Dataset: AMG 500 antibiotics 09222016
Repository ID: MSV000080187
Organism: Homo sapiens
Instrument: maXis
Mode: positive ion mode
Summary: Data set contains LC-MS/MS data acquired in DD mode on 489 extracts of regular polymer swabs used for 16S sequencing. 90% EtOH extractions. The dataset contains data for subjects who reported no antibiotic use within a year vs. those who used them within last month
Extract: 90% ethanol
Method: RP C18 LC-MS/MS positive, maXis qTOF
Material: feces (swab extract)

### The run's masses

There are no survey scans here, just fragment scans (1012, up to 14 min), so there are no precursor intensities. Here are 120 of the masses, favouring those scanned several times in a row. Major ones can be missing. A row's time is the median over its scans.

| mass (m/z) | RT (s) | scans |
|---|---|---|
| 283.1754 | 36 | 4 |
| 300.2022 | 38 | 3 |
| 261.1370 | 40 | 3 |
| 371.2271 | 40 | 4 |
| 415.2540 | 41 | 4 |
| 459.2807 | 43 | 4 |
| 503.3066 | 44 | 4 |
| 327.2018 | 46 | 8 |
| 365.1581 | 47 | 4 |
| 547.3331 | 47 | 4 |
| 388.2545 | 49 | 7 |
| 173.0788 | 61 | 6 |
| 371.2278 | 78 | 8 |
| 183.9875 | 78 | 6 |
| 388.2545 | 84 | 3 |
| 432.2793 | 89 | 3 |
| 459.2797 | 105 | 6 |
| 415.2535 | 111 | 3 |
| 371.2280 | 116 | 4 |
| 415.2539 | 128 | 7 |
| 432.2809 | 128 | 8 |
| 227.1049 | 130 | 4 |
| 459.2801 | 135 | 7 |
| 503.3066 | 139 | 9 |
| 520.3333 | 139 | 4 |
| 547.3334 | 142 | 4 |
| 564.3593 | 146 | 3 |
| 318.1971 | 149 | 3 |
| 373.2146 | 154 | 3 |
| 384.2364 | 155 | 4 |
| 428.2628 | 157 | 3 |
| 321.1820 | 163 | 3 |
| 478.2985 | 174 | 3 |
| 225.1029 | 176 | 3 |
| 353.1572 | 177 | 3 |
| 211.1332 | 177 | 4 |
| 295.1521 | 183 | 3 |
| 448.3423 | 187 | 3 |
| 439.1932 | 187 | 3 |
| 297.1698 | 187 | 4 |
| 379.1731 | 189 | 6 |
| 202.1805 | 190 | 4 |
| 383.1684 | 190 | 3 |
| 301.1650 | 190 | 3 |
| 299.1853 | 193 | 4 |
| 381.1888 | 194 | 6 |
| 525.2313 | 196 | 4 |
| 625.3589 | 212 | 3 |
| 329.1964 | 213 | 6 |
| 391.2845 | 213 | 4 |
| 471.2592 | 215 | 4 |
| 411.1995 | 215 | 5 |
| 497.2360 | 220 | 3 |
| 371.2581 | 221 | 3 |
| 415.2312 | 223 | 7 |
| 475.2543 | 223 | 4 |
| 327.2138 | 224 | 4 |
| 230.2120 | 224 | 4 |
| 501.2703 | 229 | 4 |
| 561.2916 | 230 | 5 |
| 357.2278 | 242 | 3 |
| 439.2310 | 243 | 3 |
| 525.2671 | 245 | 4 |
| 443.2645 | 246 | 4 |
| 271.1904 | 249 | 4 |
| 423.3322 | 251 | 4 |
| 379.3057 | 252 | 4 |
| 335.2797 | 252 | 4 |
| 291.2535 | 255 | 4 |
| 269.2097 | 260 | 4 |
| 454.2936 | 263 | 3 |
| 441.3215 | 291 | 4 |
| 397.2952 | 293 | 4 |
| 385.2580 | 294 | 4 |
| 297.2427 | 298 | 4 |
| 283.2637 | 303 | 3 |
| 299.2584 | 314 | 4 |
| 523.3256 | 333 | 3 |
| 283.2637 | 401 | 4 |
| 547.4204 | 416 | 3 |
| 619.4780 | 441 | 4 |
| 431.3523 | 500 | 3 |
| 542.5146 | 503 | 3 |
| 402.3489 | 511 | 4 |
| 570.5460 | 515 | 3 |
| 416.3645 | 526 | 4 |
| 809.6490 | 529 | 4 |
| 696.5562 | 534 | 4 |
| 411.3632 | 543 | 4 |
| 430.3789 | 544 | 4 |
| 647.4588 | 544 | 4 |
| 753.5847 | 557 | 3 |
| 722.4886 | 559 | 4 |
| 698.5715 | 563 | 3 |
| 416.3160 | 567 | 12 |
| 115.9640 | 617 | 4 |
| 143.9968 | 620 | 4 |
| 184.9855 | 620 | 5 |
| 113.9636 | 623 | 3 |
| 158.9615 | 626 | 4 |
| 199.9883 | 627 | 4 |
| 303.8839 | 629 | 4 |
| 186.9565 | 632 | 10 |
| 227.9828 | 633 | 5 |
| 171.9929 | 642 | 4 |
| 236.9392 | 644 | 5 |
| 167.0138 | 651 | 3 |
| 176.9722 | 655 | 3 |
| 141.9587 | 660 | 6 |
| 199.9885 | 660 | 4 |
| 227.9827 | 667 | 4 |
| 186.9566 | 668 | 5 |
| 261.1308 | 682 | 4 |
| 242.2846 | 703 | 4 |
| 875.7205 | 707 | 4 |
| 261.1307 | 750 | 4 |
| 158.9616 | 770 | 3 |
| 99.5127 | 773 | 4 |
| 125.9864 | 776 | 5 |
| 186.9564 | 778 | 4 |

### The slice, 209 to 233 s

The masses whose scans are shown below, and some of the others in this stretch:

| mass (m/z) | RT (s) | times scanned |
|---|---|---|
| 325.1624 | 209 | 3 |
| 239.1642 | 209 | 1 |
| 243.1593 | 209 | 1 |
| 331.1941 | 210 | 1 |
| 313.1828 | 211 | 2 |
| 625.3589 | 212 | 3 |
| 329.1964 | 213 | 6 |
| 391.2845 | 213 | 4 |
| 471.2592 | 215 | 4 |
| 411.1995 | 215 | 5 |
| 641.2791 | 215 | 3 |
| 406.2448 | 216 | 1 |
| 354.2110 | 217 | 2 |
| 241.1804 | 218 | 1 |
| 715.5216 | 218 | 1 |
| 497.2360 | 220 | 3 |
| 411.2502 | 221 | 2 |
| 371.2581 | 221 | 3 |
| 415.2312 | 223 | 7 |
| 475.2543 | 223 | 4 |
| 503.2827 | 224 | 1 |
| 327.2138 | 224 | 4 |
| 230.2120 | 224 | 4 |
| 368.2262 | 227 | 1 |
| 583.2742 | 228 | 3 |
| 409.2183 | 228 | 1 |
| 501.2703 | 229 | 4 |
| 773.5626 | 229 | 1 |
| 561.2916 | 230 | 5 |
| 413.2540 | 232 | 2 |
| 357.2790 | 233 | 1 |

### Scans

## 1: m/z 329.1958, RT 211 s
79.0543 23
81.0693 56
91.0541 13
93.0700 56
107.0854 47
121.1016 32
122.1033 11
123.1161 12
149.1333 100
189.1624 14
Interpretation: Likely formula C17H28O6 ([M+H]+, ion C17H29O6+). (p = 0.91).
Peak assignments: m/z 79.0543 C6H7+ | m/z 81.0693 C6H9+ | m/z 91.0541 C7H7+ | m/z 93.0700 C7H9+ | m/z 107.0854 C8H11+ | m/z 121.1016 C9H13+ | m/z 123.1161 C9H15+ | m/z 149.1333 C11H17+

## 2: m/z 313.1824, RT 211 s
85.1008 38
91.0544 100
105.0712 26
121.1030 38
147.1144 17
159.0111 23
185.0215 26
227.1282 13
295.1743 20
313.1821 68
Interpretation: Best ion formula, uncertain: C17H29O3S+. (p = 0.60).
Peak assignments: m/z 85.1008 C6H13+ | m/z 91.0544 C7H7+ | m/z 159.0111 C6H7O3S+ | m/z 295.1743 C17H27O2S+ (loss of H2O) | m/z 313.1821 C17H29O3S+ (precursor)

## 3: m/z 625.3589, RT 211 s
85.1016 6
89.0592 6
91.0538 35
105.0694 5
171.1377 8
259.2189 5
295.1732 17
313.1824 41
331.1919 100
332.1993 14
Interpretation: Best ion formula, uncertain: C34H57O6S2+. (p = 0.89). Likely class: Benzene and substituted derivatives.
Peak assignments: m/z 85.1016 C6H13+ | m/z 91.0538 C7H7+ | m/z 105.0694 C8H9+ | m/z 171.1377 C10H19O2+ | m/z 295.1732 C17H27O2S+ | m/z 313.1824 C17H29O3S+ | m/z 332.1993 C20H28O4+•

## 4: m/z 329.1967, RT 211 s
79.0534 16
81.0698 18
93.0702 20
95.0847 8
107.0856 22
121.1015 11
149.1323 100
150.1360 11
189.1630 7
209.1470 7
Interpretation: Likely formula C17H28O6 ([M+H]+, ion C17H29O6+). (p = 0.87). Likely class: Carboxylic acids and derivatives.
Peak assignments: m/z 79.0534 C6H7+ | m/z 81.0698 C6H9+ | m/z 93.0702 C7H9+ | m/z 95.0847 C7H11+ | m/z 107.0856 C8H11+ | m/z 121.1015 C9H13+ | m/z 149.1323 C11H17+ | m/z 189.1630 C14H21+

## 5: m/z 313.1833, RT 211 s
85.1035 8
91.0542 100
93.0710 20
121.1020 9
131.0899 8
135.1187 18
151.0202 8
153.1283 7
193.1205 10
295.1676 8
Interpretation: Likely formula C17H28O3S ([M+H]+, ion C17H29O3S+). (p = 0.80).
Peak assignments: m/z 91.0542 C7H7+ | m/z 93.0710 C7H9+ | m/z 121.1020 C9H13+ | m/z 131.0899 C7H15S+ | m/z 151.0202 C8H7OS+ | m/z 153.1283 C10H17O+

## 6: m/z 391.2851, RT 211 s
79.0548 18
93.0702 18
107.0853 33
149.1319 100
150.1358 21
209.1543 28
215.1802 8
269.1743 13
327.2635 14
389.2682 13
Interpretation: Best ion formula, uncertain: C24H39O4+. (p = 0.89).
Peak assignments: m/z 79.0548 C6H7+ | m/z 93.0702 C7H9+ | m/z 107.0853 C8H11+ | m/z 149.1319 C11H17+ | m/z 209.1543 C13H21O2+ | m/z 215.1802 C16H23+ | m/z 269.1743 C15H25O4+

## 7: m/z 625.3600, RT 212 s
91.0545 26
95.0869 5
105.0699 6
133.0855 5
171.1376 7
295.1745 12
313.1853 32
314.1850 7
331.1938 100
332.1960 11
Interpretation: Comes out with scan 5, and the two masses fit one molecule, C17H28O3S, as [M+H]+ there and [2M+H]+ here. That would make the ion C34H57O6S2+.
Peak assignments: m/z 91.0545 C7H7+ | m/z 105.0699 C8H9+ | m/z 171.1376 C10H19O2+ | m/z 313.1853 C17H29O3S+ | m/z 331.1938 C17H31O4S+

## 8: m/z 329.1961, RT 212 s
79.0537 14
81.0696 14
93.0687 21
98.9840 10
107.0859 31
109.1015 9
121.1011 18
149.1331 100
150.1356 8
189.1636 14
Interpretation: Likely formula C17H28O6 ([M+H]+, ion C17H29O6+). (p = 0.86). Likely class: Carboxylic acids and derivatives.
Peak assignments: m/z 79.0537 C6H7+ | m/z 81.0696 C6H9+ | m/z 107.0859 C8H11+ | m/z 109.1015 C8H13+ | m/z 121.1011 C9H13+ | m/z 149.1331 C11H17+ | m/z 189.1636 C14H21+

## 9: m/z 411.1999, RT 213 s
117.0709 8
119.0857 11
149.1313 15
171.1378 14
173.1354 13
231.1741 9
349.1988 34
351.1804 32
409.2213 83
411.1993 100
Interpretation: Likely formula C19H32O8 ([M+Na]+, ion C19H32NaO8+).

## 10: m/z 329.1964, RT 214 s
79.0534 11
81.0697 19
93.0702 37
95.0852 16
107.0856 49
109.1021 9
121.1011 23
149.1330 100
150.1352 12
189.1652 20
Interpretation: Likely formula C17H28O6 ([M+H]+, ion C17H29O6+). (p = 0.86). Likely class: Carboxylic acids and derivatives.
Peak assignments: m/z 79.0534 C6H7+ | m/z 81.0697 C6H9+ | m/z 93.0702 C7H9+ | m/z 95.0852 C7H11+ | m/z 107.0856 C8H11+ | m/z 109.1021 C8H13+ | m/z 121.1011 C9H13+ | m/z 149.1330 C11H17+

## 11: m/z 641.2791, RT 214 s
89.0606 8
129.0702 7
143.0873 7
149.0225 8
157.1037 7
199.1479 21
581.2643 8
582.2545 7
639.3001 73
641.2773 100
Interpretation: By mass alone: 129.0702 C10H9+, 89.0606 C4H9O2+.

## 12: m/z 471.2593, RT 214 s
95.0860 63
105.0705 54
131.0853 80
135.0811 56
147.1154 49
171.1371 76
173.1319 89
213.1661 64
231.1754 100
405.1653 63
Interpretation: By mass alone: 173.1319 C13H17+, 135.0811 C9H11O+, 131.0853 C10H11+, 105.0705 C8H9+, 95.0860 C7H11+.

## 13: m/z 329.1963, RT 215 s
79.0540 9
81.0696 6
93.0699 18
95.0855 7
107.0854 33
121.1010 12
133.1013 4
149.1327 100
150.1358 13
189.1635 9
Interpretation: Likely formula C17H28O6 ([M+H]+, ion C17H29O6+). (p = 0.89). Likely class: Carboxylic acids and derivatives.
Peak assignments: m/z 79.0540 C6H7+ | m/z 81.0696 C6H9+ | m/z 93.0699 C7H9+ | m/z 95.0855 C7H11+ | m/z 107.0854 C8H11+ | m/z 121.1010 C9H13+ | m/z 133.1013 C10H13+ | m/z 149.1327 C11H17+ | m/z 189.1635 C14H21+

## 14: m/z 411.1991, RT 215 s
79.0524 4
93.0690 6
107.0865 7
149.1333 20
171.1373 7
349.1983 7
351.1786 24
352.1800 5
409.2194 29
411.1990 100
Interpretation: Likely formula C19H32O8 ([M+Na]+, ion C19H32NaO8+). (p = 0.87).
Peak assignments: m/z 93.0690 C7H9+ | m/z 107.0865 C8H11+ | m/z 149.1333 C11H17+ | m/z 171.1373 C10H19O2+ | m/z 349.1983 C18H30NaO5+ (loss of CH2O3) | m/z 351.1786 C17H28NaO6+ (loss of C2H4O2) | m/z 411.1990 C19H32NaO8+ (precursor)

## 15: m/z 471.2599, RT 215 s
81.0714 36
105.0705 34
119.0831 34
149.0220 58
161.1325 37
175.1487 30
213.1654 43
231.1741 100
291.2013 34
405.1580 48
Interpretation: Best ion formula, uncertain: C24H39O9+.

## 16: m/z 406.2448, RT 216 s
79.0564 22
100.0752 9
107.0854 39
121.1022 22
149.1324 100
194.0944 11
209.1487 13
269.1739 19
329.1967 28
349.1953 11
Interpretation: Elutes with scan 9, and the two masses fit one molecule, C19H32O8, as [M+Na]+ there and [M+NH4]+ here. So this ion is probably C19H36NO8+.
Peak assignments: m/z 107.0854 C8H11+ | m/z 121.1022 C9H13+ | m/z 149.1324 C11H17+ | m/z 194.0944 C11H14O3+• | m/z 269.1739 C15H25O4+ | m/z 329.1967 C17H29O6+ (loss of C2H7NO2)

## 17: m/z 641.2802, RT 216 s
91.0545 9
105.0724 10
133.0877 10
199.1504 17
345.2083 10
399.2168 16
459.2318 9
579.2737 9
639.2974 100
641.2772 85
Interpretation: By mass alone: 91.0545 C7H7+.

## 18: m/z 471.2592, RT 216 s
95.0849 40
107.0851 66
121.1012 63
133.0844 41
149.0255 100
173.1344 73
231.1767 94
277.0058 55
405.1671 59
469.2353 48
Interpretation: Best ion formula, uncertain: C24H39O9+. A better scan would help confirm this. Some main peaks are unassigned, so the spectrum may be mixed.

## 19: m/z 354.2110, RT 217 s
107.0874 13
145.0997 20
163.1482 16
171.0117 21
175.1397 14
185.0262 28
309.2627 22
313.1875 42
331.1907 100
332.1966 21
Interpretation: By mass alone: 163.1482 C12H19+.

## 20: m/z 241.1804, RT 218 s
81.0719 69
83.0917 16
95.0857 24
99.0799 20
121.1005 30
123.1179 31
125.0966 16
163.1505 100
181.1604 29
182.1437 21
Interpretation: Composition C14H25O3+; not identified further. A better scan would help confirm this. Some main peaks are unassigned, so the spectrum may be mixed.

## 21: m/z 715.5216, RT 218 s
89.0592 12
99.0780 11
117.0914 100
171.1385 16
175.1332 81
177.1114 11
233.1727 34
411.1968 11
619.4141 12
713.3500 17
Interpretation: [M+H]+ of C36H74O13; best candidate, uncertain: PPG (12), CC(O)COC(C)COC(C)COC(C)COC(C)COC(C)COC(C)COC(C)COC(C)COC(C)COC(C)COC(C)CO. (p = 0.52). Likely class: Organooxygen compounds.
Possible structures for C36H74O13 [M+H]+ (probability): PPG (12), CC(O)COC(C)COC(C)COC(C)COC(C)COC(C)COC(C)COC(C)COC(C)COC(C)COC(C)COC(C)CO: 0.52 | none of these: 0.48
Peak assignments: m/z 89.0592 C4H9O2+ | m/z 117.0914 C6H13O2+ | m/z 171.1385 C10H19O2+ | m/z 175.1332 C9H19O3+ | m/z 177.1114 C8H17O4+

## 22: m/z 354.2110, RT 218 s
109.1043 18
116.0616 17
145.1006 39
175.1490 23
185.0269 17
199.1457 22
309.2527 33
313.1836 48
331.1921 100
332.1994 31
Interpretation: By mass alone: 145.1006 C11H13+.

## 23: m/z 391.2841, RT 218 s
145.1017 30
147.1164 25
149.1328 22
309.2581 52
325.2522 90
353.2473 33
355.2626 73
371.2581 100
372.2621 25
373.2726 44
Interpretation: Composition C24H39O4+; not identified further. (p = 1.00). Likely class: Steroids and steroid derivatives.
Peak assignments: m/z 145.1017 C11H13+ | m/z 147.1164 C11H15+ | m/z 149.1328 C11H17+ | m/z 309.2581 C23H33+ | m/z 325.2522 C23H33O+ | m/z 355.2626 C24H35O2+ (loss of 2 H2O) | m/z 373.2726 C24H37O3+ (loss of H2O)

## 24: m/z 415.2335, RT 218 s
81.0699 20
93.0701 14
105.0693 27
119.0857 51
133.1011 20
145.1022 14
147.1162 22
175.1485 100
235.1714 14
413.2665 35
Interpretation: Likely formula C21H34O8 ([M+H]+, ion C21H35O8+). (p = 0.84).
Peak assignments: m/z 81.0699 C6H9+ | m/z 93.0701 C7H9+ | m/z 105.0693 C8H9+ | m/z 119.0857 C9H11+ | m/z 133.1011 C10H13+ | m/z 145.1022 C11H13+ | m/z 147.1162 C11H15+ | m/z 175.1485 C13H19+

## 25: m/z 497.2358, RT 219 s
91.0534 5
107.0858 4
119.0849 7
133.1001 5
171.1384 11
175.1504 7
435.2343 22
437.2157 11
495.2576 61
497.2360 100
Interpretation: Best ion formula, uncertain: C23H38NaO10+. Another ion of the same compound would help confirm this.

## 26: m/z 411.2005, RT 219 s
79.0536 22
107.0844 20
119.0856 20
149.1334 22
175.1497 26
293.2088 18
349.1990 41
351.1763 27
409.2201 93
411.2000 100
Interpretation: Composition C19H32NaO8+; not identified further. A better scan would help confirm this.

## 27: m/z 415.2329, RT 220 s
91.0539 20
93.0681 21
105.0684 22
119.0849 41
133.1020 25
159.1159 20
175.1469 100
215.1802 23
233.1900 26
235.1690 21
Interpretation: Likely formula C21H34O8 ([M+H]+, ion C21H35O8+). (p = 0.86).
Peak assignments: m/z 91.0539 C7H7+ | m/z 119.0849 C9H11+ | m/z 133.1020 C10H13+ | m/z 159.1159 C12H15+ | m/z 215.1802 C16H23+ | m/z 233.1900 C16H25O+ | m/z 235.1690 C15H23O2+

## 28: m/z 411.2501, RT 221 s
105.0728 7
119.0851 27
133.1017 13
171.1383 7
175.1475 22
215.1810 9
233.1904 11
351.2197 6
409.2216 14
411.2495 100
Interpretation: Best ion formula, uncertain: C24H36NaO4+. (p = 0.60).
Peak assignments: m/z 119.0851 C9H11+ | m/z 133.1017 C10H13+ | m/z 171.1383 C10H19O2+ | m/z 175.1475 C13H19+ | m/z 233.1904 C16H25O+ | m/z 411.2495 C24H36NaO4+ (precursor)

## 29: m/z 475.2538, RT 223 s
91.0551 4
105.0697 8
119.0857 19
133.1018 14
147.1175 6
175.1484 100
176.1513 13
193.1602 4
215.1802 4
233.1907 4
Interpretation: By mass alone: 147.1175 C11H15+, 133.1018 C10H13+, 119.0857 C9H11+, 105.0697 C8H9+. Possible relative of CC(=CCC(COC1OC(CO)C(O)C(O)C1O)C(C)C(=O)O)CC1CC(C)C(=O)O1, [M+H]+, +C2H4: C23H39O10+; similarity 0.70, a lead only.

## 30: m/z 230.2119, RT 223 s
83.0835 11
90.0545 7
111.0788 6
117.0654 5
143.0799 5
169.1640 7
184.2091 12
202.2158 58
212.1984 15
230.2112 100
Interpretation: Likely formula C13H27NO2 ([M+H]+, ion C13H28NO2+). A better scan would help confirm this. (p = 0.92).
Peak assignments: m/z 90.0545 C3H8NO2+ | m/z 202.2158 C12H28NO+ (loss of CO) | m/z 230.2112 C13H28NO2+ (precursor)

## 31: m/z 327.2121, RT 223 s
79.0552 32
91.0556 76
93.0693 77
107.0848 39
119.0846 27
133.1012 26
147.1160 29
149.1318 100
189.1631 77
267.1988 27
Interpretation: By mass alone: 149.1318 C11H17+, 133.1012 C10H13+, 93.0693 C7H9+, 79.0552 C6H7+.

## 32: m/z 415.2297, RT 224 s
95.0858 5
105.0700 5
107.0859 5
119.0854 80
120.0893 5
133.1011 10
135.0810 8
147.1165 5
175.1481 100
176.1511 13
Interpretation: Best ion formula, uncertain: C21H35O8+. A better scan would help confirm this. (p = 0.60).
Peak assignments: m/z 95.0858 C7H11+ | m/z 105.0700 C8H9+ | m/z 107.0859 C8H11+ | m/z 119.0854 C9H11+ | m/z 133.1011 C10H13+ | m/z 135.0810 C9H11O+ | m/z 147.1165 C11H15+ | m/z 175.1481 C13H19+

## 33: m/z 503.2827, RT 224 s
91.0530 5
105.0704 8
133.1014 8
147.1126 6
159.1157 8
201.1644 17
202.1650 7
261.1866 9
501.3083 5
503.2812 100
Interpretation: By mass alone: 147.1126 C6H15N2O2+, 133.1014 C10H13+, 105.0704 C8H9+.

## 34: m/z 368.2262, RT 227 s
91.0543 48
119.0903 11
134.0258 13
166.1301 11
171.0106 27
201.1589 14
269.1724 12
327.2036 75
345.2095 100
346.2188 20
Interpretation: By mass alone: 91.0543 C7H7+. Often a marker: 91.0543 (benzyl or tropylium); isomers are possible.

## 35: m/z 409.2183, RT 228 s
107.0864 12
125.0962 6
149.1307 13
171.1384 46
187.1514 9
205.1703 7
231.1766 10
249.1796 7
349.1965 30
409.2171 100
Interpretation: Best ion formula, uncertain: C20H34NaO7+. A better scan would help confirm this. (p = 0.78).
Peak assignments: m/z 107.0864 C8H11+ | m/z 125.0962 C8H13O+ | m/z 171.1384 C10H19O2+ | m/z 349.1965 C18H30NaO5+ (loss of C2H4O2) | m/z 409.2171 C20H34NaO7+ (precursor)

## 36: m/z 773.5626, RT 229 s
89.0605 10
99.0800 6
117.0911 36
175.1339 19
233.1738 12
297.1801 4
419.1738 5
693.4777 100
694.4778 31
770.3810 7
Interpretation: Best ion formula, uncertain: C39H81O14+. (p = 0.61).
Possible structures for C39H80O14 [M+H]+ (probability): CC(O)COC(C)COC(C)COC(C)COC(C)COC(C)COC(C)COC(C)COC(C)COC(C)COC(C)COC(C)COC(C)CO: 0.23 | none of these: 0.77
Peak assignments: m/z 89.0605 C4H9O2+ | m/z 99.0800 C6H11O+ | m/z 117.0911 C6H13O2+ | m/z 175.1339 C9H19O3+ | m/z 233.1738 C12H25O4+ | m/z 419.1738 C15H31O13+ | m/z 693.4777 C36H69O12+

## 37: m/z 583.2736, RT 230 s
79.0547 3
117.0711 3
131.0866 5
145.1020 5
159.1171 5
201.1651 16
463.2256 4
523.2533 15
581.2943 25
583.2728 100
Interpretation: Best ion formula, uncertain: C27H44NaO12+. A better scan would help confirm this. (p = 0.74).
Peak assignments: m/z 79.0547 C6H7+ | m/z 131.0866 C10H11+ | m/z 145.1020 C11H13+ | m/z 159.1171 C12H15+ | m/z 201.1651 C15H21+ | m/z 583.2728 C27H44NaO12+ (precursor)

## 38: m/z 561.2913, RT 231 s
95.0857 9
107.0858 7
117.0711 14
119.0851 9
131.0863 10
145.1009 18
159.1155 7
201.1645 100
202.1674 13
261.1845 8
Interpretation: By mass alone: 145.1009 C11H13+, 131.0863 C10H11+, 119.0851 C9H11+, 107.0858 C8H11+, 95.0857 C7H11+.

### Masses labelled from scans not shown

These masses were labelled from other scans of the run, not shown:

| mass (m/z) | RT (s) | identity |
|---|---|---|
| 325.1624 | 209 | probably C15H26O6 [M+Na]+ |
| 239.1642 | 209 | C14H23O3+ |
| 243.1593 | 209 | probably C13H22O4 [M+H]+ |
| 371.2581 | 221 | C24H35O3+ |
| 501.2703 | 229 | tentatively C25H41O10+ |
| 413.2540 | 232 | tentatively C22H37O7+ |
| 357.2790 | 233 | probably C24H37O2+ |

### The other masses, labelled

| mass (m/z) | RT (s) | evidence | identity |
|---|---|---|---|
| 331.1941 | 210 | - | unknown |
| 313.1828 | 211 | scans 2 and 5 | probably C17H28O3S [M+H]+ |
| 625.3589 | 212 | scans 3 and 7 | tentatively C34H57O6S2+ |
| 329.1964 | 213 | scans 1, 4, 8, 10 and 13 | probably C17H28O6 [M+H]+ |
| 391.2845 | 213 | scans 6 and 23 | tentatively C24H39O4+ |
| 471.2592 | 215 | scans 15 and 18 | tentatively C24H39O9+ |
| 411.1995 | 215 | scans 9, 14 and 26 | probably C19H32O8 [M+Na]+ |
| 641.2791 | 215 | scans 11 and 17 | unknown |
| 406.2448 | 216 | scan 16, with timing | probably [M+NH4]+ of the molecule that gives 411.1995 (C19H32O8) |
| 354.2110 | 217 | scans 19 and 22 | unknown |
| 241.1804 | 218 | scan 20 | probably C14H25O3+ (the spectrum may be mixed) |
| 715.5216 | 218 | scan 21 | tentatively PPG (12), C36H74O13 [M+H]+, usually a lab contaminant |
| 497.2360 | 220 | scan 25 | tentatively C23H38NaO10+ |
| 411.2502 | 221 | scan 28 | tentatively C24H36NaO4+ |
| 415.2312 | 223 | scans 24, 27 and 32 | probably C21H34O8 [M+H]+ |
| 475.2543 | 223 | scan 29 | unknown |
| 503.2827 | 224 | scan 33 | unknown |
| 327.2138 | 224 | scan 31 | unknown |
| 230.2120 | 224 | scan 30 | probably C13H27NO2 [M+H]+ |
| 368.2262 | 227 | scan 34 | unknown |
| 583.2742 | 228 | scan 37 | tentatively C27H44NaO12+ |
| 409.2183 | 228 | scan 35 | tentatively C20H34NaO7+ |
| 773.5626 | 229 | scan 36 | tentatively C39H81O14+ |
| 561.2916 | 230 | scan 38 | unknown |

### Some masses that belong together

- At 215 s, 2 masses probably come from one molecule, C19H32O8: 411.1995 [M+Na]+ and 406.2448 [M+NH4]+.